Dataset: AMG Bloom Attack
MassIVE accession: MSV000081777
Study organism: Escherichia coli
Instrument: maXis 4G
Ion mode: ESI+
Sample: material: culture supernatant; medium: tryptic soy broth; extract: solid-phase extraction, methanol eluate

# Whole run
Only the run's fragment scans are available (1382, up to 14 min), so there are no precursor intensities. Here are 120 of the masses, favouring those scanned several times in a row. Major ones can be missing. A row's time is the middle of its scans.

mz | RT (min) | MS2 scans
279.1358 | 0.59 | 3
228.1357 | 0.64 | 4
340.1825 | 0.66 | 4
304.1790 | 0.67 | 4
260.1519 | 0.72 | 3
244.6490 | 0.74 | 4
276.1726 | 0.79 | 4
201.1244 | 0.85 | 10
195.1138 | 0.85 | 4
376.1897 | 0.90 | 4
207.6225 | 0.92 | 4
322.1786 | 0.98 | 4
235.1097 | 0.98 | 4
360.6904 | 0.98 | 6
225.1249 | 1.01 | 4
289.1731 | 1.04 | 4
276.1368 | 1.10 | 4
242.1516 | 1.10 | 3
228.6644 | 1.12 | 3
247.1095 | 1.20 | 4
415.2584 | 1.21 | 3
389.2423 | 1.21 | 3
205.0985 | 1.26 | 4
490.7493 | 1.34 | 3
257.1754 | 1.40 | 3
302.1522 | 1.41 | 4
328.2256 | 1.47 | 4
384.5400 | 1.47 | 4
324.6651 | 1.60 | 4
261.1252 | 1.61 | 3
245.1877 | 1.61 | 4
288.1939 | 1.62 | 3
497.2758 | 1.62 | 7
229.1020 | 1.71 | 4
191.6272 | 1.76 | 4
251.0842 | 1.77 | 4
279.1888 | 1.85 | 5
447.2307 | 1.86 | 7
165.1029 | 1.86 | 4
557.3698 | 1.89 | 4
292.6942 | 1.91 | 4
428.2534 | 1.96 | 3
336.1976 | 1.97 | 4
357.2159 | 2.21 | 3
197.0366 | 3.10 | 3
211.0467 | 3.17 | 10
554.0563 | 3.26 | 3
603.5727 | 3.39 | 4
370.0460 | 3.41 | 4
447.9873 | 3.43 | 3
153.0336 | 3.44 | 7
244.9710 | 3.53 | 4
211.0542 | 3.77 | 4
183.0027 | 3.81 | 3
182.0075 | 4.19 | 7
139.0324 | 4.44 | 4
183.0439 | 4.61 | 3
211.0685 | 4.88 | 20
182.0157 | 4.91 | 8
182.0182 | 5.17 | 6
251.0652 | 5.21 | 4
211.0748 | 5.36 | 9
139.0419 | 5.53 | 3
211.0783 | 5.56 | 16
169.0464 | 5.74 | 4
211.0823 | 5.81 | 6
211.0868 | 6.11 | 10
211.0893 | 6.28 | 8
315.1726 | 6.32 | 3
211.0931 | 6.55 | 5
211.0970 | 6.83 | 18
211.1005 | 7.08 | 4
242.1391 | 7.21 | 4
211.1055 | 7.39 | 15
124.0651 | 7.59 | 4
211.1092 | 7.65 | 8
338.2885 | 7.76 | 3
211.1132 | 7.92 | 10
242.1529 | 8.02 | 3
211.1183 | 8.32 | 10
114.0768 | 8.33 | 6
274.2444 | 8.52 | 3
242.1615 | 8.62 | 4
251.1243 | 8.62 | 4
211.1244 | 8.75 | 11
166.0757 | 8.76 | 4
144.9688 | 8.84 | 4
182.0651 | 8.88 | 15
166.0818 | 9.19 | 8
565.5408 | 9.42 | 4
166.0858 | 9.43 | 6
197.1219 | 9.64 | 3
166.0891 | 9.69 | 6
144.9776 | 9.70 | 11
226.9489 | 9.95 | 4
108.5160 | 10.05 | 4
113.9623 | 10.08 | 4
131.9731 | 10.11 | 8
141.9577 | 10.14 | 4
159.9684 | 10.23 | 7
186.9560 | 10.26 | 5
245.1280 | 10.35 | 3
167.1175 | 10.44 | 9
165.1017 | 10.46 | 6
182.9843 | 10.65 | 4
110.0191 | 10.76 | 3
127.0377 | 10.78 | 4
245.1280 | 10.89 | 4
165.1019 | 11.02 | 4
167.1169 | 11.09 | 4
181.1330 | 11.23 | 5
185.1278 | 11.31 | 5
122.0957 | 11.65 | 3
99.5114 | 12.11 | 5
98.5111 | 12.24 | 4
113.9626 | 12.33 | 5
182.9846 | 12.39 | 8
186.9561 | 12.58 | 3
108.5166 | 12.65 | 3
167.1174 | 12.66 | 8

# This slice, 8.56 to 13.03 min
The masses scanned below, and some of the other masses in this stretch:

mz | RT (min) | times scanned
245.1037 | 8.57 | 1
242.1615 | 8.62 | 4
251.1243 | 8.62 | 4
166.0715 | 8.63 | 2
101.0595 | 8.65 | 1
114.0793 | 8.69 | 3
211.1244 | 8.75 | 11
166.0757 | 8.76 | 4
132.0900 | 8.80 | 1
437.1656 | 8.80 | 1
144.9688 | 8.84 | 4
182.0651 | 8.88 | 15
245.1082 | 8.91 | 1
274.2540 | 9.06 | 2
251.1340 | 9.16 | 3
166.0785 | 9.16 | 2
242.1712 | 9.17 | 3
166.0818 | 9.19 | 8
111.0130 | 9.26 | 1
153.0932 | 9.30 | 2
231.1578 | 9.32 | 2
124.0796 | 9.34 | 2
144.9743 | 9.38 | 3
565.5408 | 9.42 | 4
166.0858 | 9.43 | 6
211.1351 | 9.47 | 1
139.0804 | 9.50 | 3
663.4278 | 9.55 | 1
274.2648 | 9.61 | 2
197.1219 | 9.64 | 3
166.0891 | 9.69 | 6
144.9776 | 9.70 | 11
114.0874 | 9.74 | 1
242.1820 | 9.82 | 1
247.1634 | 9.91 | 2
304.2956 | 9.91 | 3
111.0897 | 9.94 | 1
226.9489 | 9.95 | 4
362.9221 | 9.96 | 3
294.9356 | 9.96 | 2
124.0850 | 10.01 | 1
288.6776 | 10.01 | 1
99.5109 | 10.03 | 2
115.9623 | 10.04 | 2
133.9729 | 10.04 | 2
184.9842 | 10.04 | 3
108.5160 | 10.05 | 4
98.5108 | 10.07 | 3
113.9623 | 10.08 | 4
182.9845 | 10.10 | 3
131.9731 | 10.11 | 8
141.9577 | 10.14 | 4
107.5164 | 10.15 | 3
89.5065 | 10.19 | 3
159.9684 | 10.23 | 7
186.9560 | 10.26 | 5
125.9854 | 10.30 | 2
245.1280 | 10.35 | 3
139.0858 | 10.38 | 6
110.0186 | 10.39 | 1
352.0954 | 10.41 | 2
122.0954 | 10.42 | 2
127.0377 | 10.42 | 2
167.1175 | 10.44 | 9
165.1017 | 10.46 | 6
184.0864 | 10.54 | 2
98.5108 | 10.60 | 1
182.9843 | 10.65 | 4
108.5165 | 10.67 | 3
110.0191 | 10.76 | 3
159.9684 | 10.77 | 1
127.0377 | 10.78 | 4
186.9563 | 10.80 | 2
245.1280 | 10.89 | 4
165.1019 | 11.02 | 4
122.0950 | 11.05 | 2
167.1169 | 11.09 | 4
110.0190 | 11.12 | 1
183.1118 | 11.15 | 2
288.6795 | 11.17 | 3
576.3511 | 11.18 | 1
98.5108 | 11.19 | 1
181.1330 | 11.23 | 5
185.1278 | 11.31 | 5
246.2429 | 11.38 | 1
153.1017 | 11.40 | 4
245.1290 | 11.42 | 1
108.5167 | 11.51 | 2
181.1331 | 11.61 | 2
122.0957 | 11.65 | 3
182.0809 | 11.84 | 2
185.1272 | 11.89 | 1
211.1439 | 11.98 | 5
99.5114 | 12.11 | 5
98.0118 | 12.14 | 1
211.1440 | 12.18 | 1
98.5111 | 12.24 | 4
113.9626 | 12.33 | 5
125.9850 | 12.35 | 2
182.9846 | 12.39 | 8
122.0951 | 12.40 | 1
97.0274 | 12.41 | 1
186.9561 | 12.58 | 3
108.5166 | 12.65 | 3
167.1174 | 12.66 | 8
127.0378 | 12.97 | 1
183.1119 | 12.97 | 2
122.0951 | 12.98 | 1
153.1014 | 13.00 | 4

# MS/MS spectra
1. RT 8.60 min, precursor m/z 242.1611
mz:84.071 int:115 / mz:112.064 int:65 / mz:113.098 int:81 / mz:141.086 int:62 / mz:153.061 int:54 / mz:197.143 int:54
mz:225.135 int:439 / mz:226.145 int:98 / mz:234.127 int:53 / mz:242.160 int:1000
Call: Losses from the precursor: NH3 to 225.135.

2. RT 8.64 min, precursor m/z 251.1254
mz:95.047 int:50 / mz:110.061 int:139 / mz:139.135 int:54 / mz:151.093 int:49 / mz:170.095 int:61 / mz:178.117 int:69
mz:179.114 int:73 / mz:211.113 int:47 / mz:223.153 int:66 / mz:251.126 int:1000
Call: Unknown.

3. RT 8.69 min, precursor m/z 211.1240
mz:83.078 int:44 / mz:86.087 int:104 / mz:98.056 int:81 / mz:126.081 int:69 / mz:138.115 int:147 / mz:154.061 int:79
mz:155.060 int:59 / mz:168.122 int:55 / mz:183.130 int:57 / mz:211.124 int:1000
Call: Losses from the precursor: CO to 183.130, C4H8 to 155.060.

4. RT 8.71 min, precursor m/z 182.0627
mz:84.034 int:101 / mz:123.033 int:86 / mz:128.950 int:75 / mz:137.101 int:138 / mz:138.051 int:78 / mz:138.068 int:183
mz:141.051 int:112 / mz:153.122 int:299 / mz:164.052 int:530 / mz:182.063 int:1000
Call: Losses from the precursor: H2O to 164.052.

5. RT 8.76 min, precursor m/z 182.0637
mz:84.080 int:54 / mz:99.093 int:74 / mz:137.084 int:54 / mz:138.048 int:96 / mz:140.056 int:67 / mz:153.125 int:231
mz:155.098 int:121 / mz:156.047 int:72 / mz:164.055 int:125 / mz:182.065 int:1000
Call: By mass alone: 84.080 C5H10N+.

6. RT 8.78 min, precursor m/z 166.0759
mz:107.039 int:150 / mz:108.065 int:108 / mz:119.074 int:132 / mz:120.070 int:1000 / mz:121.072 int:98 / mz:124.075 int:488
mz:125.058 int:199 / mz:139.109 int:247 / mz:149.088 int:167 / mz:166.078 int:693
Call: Losses from the precursor: CH2O2 to 120.070.

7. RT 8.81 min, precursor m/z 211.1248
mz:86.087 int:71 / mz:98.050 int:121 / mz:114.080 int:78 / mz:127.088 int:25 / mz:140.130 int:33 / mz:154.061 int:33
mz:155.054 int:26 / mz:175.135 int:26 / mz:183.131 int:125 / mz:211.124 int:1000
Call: Losses from the precursor: CO to 183.131.

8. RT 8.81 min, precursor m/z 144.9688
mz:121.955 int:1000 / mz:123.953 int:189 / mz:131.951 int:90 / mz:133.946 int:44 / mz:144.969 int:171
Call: Reads as inorganic or metal-containing ion. Confidence 0.80.

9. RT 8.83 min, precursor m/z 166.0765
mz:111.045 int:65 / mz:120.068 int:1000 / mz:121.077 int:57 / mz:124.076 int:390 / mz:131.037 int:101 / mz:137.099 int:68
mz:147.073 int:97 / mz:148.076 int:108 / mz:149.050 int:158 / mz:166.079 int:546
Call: Losses from the precursor: NH3 to 149.050. By mass alone: 111.045 C6H7O2+.

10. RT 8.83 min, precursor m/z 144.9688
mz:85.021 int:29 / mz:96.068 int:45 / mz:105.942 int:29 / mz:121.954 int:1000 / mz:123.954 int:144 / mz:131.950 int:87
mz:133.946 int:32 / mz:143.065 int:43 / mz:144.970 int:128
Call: Reads as inorganic or metal-containing ion. Confidence 0.80.

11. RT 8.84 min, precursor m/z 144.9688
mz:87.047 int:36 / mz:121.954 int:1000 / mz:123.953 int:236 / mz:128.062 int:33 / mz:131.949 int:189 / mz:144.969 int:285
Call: Reads as inorganic or metal-containing ion. Confidence 0.80.

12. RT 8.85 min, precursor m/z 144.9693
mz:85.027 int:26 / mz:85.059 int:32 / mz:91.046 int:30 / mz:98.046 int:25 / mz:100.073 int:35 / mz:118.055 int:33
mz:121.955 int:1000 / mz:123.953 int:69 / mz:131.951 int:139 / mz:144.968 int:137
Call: Reads as inorganic or metal-containing ion. Confidence 0.80.

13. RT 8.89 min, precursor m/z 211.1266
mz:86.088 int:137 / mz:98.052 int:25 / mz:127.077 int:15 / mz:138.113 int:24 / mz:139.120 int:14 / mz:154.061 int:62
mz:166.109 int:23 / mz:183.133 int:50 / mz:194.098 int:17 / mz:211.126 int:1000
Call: Losses from the precursor: NH3 to 194.098, CO to 183.133.

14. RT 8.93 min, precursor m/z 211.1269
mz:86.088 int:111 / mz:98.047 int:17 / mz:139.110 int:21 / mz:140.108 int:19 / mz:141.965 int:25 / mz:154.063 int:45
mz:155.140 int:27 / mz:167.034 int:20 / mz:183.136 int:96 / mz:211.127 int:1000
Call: No annotation.

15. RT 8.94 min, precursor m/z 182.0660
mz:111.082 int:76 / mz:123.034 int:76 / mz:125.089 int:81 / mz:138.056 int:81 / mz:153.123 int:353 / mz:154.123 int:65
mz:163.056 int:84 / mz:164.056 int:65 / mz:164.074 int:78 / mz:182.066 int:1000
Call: Losses from the precursor: H2O to 164.056.

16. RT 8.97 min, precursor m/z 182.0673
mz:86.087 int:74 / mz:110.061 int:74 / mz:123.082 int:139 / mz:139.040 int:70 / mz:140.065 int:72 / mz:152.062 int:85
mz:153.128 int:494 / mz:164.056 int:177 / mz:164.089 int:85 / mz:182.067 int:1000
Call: Losses from the precursor: H2O to 164.056.

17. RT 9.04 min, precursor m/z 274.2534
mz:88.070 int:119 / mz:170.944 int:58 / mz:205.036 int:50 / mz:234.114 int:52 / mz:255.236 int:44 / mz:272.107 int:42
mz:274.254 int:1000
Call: Ion formula probably C19H32N+.

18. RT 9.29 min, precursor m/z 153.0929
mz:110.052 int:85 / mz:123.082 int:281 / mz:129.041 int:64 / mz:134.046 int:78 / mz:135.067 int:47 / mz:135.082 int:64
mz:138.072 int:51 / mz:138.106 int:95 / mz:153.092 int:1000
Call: Losses from the precursor: H2O to 135.082, CH2O to 123.082.

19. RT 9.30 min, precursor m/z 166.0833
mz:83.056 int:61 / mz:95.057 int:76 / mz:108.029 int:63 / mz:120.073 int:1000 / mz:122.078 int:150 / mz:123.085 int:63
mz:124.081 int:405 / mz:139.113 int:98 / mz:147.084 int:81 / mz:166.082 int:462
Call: No annotation.

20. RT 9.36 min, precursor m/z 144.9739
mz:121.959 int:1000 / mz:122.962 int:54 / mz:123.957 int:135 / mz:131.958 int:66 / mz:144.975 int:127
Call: Reads as inorganic or metal-containing ion. Confidence 0.80.

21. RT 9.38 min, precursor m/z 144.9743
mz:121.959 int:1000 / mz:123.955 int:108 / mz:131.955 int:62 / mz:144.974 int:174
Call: Reads as inorganic or metal-containing ion. Confidence 0.80.

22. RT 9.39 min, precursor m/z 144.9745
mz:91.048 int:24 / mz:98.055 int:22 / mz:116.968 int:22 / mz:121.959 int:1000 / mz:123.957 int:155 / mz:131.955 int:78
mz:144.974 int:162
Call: Reads as inorganic or metal-containing ion. Confidence 0.80.

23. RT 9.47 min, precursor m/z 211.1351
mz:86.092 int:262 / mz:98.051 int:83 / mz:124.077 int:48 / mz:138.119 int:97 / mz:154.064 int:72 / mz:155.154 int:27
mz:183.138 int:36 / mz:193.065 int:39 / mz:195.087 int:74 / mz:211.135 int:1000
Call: Losses from the precursor: CO to 183.138.

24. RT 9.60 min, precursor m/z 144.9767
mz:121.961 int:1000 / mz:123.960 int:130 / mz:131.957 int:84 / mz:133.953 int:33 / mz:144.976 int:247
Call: Reads as inorganic or metal-containing ion. Confidence 0.80.

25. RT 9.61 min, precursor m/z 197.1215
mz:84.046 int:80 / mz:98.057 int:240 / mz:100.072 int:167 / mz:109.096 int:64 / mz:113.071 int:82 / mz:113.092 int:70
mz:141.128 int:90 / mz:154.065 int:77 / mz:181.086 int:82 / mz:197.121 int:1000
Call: Unassigned.

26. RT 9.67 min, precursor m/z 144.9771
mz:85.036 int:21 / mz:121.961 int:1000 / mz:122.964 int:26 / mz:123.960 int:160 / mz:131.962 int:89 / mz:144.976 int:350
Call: Reads as inorganic or metal-containing ion. Confidence 0.80.

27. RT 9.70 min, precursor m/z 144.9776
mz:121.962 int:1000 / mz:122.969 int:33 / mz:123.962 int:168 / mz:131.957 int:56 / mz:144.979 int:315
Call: Reads as inorganic or metal-containing ion. A better scan would help confirm this. Confidence 0.78.

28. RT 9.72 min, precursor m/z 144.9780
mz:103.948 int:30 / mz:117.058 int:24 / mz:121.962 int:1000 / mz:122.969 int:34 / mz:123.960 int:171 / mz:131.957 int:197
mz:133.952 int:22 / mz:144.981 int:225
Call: Reads as inorganic or metal-containing ion. A better scan would help confirm this. Confidence 0.76.

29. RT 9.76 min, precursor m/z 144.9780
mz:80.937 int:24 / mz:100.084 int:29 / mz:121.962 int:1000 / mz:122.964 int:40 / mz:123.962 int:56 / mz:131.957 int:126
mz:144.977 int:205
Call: Reads as inorganic or metal-containing ion. A better scan would help confirm this. Confidence 0.78.

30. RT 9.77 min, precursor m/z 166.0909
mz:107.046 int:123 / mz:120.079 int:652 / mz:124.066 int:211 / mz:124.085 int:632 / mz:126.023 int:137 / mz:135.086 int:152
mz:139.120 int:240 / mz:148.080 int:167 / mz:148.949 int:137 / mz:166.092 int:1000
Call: Losses from the precursor: H2O to 148.080.

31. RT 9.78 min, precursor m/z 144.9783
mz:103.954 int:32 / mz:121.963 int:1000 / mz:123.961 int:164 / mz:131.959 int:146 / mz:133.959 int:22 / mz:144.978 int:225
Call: Reads as inorganic or metal-containing ion. A better scan would help confirm this. Confidence 0.78.

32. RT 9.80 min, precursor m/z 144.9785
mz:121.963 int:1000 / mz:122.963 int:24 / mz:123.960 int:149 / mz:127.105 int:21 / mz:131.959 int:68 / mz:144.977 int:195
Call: Reads as inorganic or metal-containing ion. Confidence 0.80.

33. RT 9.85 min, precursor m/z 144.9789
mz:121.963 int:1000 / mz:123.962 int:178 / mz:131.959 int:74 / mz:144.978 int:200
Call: Reads as inorganic or metal-containing ion. A better scan would help confirm this. Confidence 0.77.

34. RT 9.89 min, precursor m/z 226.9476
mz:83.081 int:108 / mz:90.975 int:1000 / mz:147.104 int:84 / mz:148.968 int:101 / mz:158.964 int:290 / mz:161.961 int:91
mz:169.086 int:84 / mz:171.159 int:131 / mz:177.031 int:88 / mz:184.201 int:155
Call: Reads as inorganic or metal-containing ion. A better scan would help confirm this. Confidence 0.73.

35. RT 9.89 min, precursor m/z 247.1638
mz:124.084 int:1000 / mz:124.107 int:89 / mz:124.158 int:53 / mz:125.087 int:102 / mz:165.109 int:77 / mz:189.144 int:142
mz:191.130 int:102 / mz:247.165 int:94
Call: Ion formula probably C11H23N2O4+. A better scan would help confirm this.

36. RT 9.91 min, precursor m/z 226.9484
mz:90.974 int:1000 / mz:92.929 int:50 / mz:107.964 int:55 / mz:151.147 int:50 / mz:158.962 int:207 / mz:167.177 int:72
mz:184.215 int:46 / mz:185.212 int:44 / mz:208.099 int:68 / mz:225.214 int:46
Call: Reads as salt cluster ion. A better scan would help confirm this. Confidence 0.76.

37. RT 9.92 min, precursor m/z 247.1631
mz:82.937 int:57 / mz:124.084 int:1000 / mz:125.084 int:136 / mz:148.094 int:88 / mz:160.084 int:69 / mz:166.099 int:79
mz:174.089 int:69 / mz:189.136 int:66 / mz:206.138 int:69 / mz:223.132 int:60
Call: Ion formula probably C11H23N2O4+. A better scan would help confirm this.

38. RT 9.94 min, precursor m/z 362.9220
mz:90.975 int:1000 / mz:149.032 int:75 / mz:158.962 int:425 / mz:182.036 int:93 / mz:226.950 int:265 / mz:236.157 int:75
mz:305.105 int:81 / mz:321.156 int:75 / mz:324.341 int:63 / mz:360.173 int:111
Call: Reads as inorganic or metal-containing ion. Confidence 0.80.

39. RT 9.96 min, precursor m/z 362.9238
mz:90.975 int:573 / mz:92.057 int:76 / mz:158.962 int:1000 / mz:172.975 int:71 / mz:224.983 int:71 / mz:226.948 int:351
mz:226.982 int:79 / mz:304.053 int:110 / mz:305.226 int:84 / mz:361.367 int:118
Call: Reads as salt cluster ion. Confidence 0.97.

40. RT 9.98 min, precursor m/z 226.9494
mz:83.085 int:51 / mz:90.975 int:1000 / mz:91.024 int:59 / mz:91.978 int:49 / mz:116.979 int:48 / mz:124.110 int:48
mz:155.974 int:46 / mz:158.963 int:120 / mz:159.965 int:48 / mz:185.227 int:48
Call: Reads as salt cluster ion. A better scan would help confirm this. Confidence 0.93.

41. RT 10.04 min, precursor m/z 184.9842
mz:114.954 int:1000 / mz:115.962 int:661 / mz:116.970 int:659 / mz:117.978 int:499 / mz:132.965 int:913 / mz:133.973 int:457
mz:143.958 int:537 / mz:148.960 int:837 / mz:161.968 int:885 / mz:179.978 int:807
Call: Reads as inorganic or metal-containing ion. Confidence 0.80.

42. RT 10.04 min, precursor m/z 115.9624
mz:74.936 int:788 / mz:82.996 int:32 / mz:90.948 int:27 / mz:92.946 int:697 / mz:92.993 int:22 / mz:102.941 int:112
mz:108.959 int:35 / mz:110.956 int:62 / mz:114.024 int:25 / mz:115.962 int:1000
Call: Reads as inorganic or metal-containing ion. A better scan would help confirm this. Confidence 0.78.

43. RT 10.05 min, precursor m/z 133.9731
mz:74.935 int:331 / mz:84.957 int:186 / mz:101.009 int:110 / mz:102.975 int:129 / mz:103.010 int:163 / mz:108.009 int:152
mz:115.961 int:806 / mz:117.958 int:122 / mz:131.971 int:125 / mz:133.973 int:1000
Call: Ion formula probably C3H4NOS2+. A better scan would help confirm this.

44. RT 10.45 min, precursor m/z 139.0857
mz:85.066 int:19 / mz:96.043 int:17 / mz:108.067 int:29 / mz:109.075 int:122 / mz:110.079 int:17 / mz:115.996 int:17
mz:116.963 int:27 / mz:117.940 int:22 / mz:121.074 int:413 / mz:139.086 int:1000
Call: Likely formula C7H10N2O ([M+H]+, ion C7H11N2O+). Confidence 0.91.
Structure candidates for C7H10N2O [M+H]+, most likely first:
2-(3-methylpyrazin-2-yl)ethanol, Cc1nccnc1CCO, p=0.15
2-(6-methylpyrazin-2-yl)ethanol, Cc1cncc(CCO)n1, p=0.15
2-(5-methylpyrazin-2-yl)ethanol, Cc1cnc(CCO)cn1, p=0.05
3-(2-methyl-1H-imidazol-5-yl)prop-2-en-1-ol, Cc1ncc(C=CCO)[nH]1, p=0.03
not listed, p=0.62
Peak formulas, by exact mass:
139.086: C7H11N2O+ (precursor)
121.074: C7H9N2+ (H2O lost)
109.075: C6H9N2+ (CH2O lost)
96.043: C5H6NO+ (C2H5N lost)
85.066: C5H9O+ (C2H2N2 lost)

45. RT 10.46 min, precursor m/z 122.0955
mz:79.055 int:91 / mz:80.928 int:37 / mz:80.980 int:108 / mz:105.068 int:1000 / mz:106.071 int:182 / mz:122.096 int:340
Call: Ion formula C8H12N+; adduct and structure open. Confidence 1.00.
Peak formulas, by exact mass:
122.096: C8H12N+ (precursor)
105.068: C8H9+ (NH3 lost)
79.055: C6H7+ (C2H5N lost)

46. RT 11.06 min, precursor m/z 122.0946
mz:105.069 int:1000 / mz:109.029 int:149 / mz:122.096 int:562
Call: Ion formula C8H12N+; adduct and structure open. Confidence 0.92.
Peak formulas, by exact mass:
122.096: C8H12N+ (precursor)
105.069: C8H9+ (NH3 lost)

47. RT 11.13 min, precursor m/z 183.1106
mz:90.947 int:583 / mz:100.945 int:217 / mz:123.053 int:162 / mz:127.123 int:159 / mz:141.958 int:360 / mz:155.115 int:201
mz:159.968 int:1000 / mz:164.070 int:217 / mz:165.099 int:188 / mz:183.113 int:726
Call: Losses from the precursor: H2O to 165.099, CO to 155.115. By mass alone: 127.123 C7H15N2+.

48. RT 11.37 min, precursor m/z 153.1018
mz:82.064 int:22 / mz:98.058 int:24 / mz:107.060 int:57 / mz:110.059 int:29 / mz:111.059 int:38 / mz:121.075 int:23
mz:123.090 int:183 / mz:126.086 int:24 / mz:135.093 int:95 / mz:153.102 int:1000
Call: Likely formula C8H12N2O ([M+H]+, ion C8H13N2O+). Confidence 0.91.
Peak formulas, by exact mass:
153.102: C8H13N2O+ (precursor)
123.090: C7H11N2+ (CH2O lost)
121.075: C7H9N2+ (CH4O lost)
110.059: C6H8NO+ (C2H5N lost)
107.060: C6H7N2+ (C2H6O lost)
98.058: C5H8NO+ (C3H5N lost)
82.064: C5H8N+ (C3H5NO lost)

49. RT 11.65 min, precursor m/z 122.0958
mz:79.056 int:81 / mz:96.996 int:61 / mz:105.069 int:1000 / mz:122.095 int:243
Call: Ion formula C8H12N+; adduct and structure open. Confidence 1.00.
Peak formulas, by exact mass:
122.095: C8H12N+ (precursor)
105.069: C8H9+ (NH3 lost)

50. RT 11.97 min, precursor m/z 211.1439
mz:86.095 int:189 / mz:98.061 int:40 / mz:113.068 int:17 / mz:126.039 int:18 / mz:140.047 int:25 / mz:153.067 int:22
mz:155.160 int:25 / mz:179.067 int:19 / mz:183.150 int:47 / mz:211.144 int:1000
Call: Ion formula C11H19N2O2+; adduct and structure open. Confidence 0.93.
Structure candidates for C11H18N2O2 [M+H]+, most likely first:
CCCCC1NC(=O)C2CCCN2C1=O, p=0.14
Cyclo(proline-leucine), CC(C)CC1NC(=O)C2CCCN2C1=O, p=0.12
not listed, p=0.74
Peak formulas, by exact mass:
211.144: C11H19N2O2+ (precursor)
183.150: C10H19N2O+ (CO lost)
98.061: C5H8NO+
86.095: C5H12N+

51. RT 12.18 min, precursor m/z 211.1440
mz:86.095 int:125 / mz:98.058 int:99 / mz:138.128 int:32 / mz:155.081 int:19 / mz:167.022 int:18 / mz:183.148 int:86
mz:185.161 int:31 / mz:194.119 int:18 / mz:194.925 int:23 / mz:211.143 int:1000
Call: Ion formula C11H19N2O2+; adduct and structure open. Confidence 1.00. Class: Carboxylic acids and derivatives.
Structure candidates for C11H18N2O2 [M+H]+, most likely first:
Cyclo(proline-leucine), CC(C)CC1NC(=O)C2CCCN2C1=O, p=0.22
CCCCC1NC(=O)C2CCCN2C1=O, p=0.05
not listed, p=0.73
Peak formulas, by exact mass:
211.143: C11H19N2O2+ (precursor)
194.119: C11H16NO2+ (NH3 lost)
183.148: C10H19N2O+ (CO lost)
155.081: C7H11N2O2+ (C4H8 lost)
138.128: C9H16N+ (C2H3NO2 lost)
98.058: C5H8NO+
86.095: C5H12N+

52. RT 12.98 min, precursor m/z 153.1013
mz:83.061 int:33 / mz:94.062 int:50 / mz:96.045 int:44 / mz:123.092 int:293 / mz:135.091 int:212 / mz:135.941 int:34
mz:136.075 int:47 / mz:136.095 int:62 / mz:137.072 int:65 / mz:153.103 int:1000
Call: Ion formula C8H13N2O+; adduct and structure open. Confidence 1.00.
Peak formulas, by exact mass:
153.103: C8H13N2O+ (precursor)
137.072: C7H9N2O+ (CH4 lost)
136.075: C8H10NO+ (NH3 lost)
135.091: C8H11N2+ (H2O lost)
123.092: C7H11N2+ (CH2O lost)
96.045: C5H6NO+ (C3H7N lost)
83.061: C4H7N2+ (C4H6O lost)

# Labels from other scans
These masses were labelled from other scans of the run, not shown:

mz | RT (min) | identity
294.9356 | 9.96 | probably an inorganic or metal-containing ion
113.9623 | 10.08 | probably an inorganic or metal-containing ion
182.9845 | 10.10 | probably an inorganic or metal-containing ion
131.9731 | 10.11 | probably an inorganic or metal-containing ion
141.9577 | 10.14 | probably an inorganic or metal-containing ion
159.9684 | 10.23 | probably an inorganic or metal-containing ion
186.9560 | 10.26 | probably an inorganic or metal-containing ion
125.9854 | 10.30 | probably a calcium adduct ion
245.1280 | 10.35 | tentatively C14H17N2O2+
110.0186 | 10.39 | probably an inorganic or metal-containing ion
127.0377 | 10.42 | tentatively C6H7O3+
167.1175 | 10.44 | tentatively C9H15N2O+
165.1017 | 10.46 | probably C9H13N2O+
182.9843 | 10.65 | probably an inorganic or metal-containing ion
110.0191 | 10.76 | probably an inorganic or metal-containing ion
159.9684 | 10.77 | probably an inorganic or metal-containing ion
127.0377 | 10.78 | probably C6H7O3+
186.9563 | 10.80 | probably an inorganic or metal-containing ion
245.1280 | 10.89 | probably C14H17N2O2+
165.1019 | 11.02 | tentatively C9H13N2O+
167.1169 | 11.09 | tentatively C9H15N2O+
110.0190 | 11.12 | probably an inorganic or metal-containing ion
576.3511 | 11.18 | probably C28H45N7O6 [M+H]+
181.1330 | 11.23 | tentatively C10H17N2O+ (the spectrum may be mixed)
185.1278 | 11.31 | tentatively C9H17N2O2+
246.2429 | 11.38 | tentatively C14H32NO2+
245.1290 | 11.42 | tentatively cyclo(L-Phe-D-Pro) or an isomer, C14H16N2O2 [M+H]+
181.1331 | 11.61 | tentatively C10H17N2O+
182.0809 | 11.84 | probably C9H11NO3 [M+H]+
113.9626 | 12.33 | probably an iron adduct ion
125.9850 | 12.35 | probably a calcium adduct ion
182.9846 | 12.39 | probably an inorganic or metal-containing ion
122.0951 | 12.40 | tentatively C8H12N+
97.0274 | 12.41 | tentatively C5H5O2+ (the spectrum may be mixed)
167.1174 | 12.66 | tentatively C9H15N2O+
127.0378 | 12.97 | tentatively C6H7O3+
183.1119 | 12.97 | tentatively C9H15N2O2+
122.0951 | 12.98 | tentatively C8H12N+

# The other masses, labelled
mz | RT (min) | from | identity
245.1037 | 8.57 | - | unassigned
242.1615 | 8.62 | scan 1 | unassigned
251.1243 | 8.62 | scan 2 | unassigned
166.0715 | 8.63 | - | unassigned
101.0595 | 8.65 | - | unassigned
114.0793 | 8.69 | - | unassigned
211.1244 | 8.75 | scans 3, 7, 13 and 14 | unassigned
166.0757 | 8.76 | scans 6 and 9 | unassigned
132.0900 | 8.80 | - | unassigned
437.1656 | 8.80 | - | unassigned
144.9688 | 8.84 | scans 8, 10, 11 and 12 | probably an inorganic or metal-containing ion
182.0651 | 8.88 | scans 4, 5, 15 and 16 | unassigned
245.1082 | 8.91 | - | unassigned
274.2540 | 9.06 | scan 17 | tentatively C19H32N+
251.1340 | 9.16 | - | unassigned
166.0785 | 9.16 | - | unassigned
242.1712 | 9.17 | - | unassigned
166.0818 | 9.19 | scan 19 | unassigned
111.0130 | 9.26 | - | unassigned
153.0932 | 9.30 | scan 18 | unassigned
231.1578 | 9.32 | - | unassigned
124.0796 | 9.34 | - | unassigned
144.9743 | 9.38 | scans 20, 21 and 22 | probably an inorganic or metal-containing ion
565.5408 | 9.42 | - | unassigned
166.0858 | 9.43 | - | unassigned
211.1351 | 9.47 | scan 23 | unassigned
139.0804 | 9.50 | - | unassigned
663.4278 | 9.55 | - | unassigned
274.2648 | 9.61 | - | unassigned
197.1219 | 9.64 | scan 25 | unassigned
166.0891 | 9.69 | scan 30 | unassigned
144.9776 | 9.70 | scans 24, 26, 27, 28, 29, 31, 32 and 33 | probably an inorganic or metal-containing ion
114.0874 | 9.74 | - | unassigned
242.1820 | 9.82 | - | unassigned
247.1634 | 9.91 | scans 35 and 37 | tentatively C11H23N2O4+
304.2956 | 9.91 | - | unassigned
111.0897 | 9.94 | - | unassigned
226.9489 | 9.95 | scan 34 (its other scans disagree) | probably an inorganic or metal-containing ion
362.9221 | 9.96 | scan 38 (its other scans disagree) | probably an inorganic or metal-containing ion
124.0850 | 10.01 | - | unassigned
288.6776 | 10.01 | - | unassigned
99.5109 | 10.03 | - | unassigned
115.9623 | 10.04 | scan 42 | probably an inorganic or metal-containing ion
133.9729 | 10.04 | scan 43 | tentatively C3H4NOS2+
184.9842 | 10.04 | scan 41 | probably an inorganic or metal-containing ion
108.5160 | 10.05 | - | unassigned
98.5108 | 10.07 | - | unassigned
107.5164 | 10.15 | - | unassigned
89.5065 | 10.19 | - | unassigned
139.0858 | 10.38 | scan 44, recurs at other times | probably C7H10N2O [M+H]+ (perhaps background, or a peak's tail)
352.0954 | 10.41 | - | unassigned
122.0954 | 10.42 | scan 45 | C8H12N+
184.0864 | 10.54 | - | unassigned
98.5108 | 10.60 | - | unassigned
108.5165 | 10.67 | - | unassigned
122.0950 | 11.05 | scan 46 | C8H12N+
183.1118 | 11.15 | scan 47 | unassigned
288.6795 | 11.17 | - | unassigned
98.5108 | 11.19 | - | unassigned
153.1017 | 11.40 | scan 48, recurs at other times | probably C8H12N2O [M+H]+ (perhaps background, or a peak's tail)
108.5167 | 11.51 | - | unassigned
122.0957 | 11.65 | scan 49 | C8H12N+
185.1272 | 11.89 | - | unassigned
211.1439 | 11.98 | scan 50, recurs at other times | C11H19N2O2+ (perhaps background, or a peak's tail)
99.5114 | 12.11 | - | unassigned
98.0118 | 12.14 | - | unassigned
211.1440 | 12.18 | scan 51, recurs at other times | C11H19N2O2+ (perhaps background, or a peak's tail)
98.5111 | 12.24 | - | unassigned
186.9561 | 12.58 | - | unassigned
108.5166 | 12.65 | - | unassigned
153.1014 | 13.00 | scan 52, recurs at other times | C8H13N2O+ (perhaps background, or a peak's tail)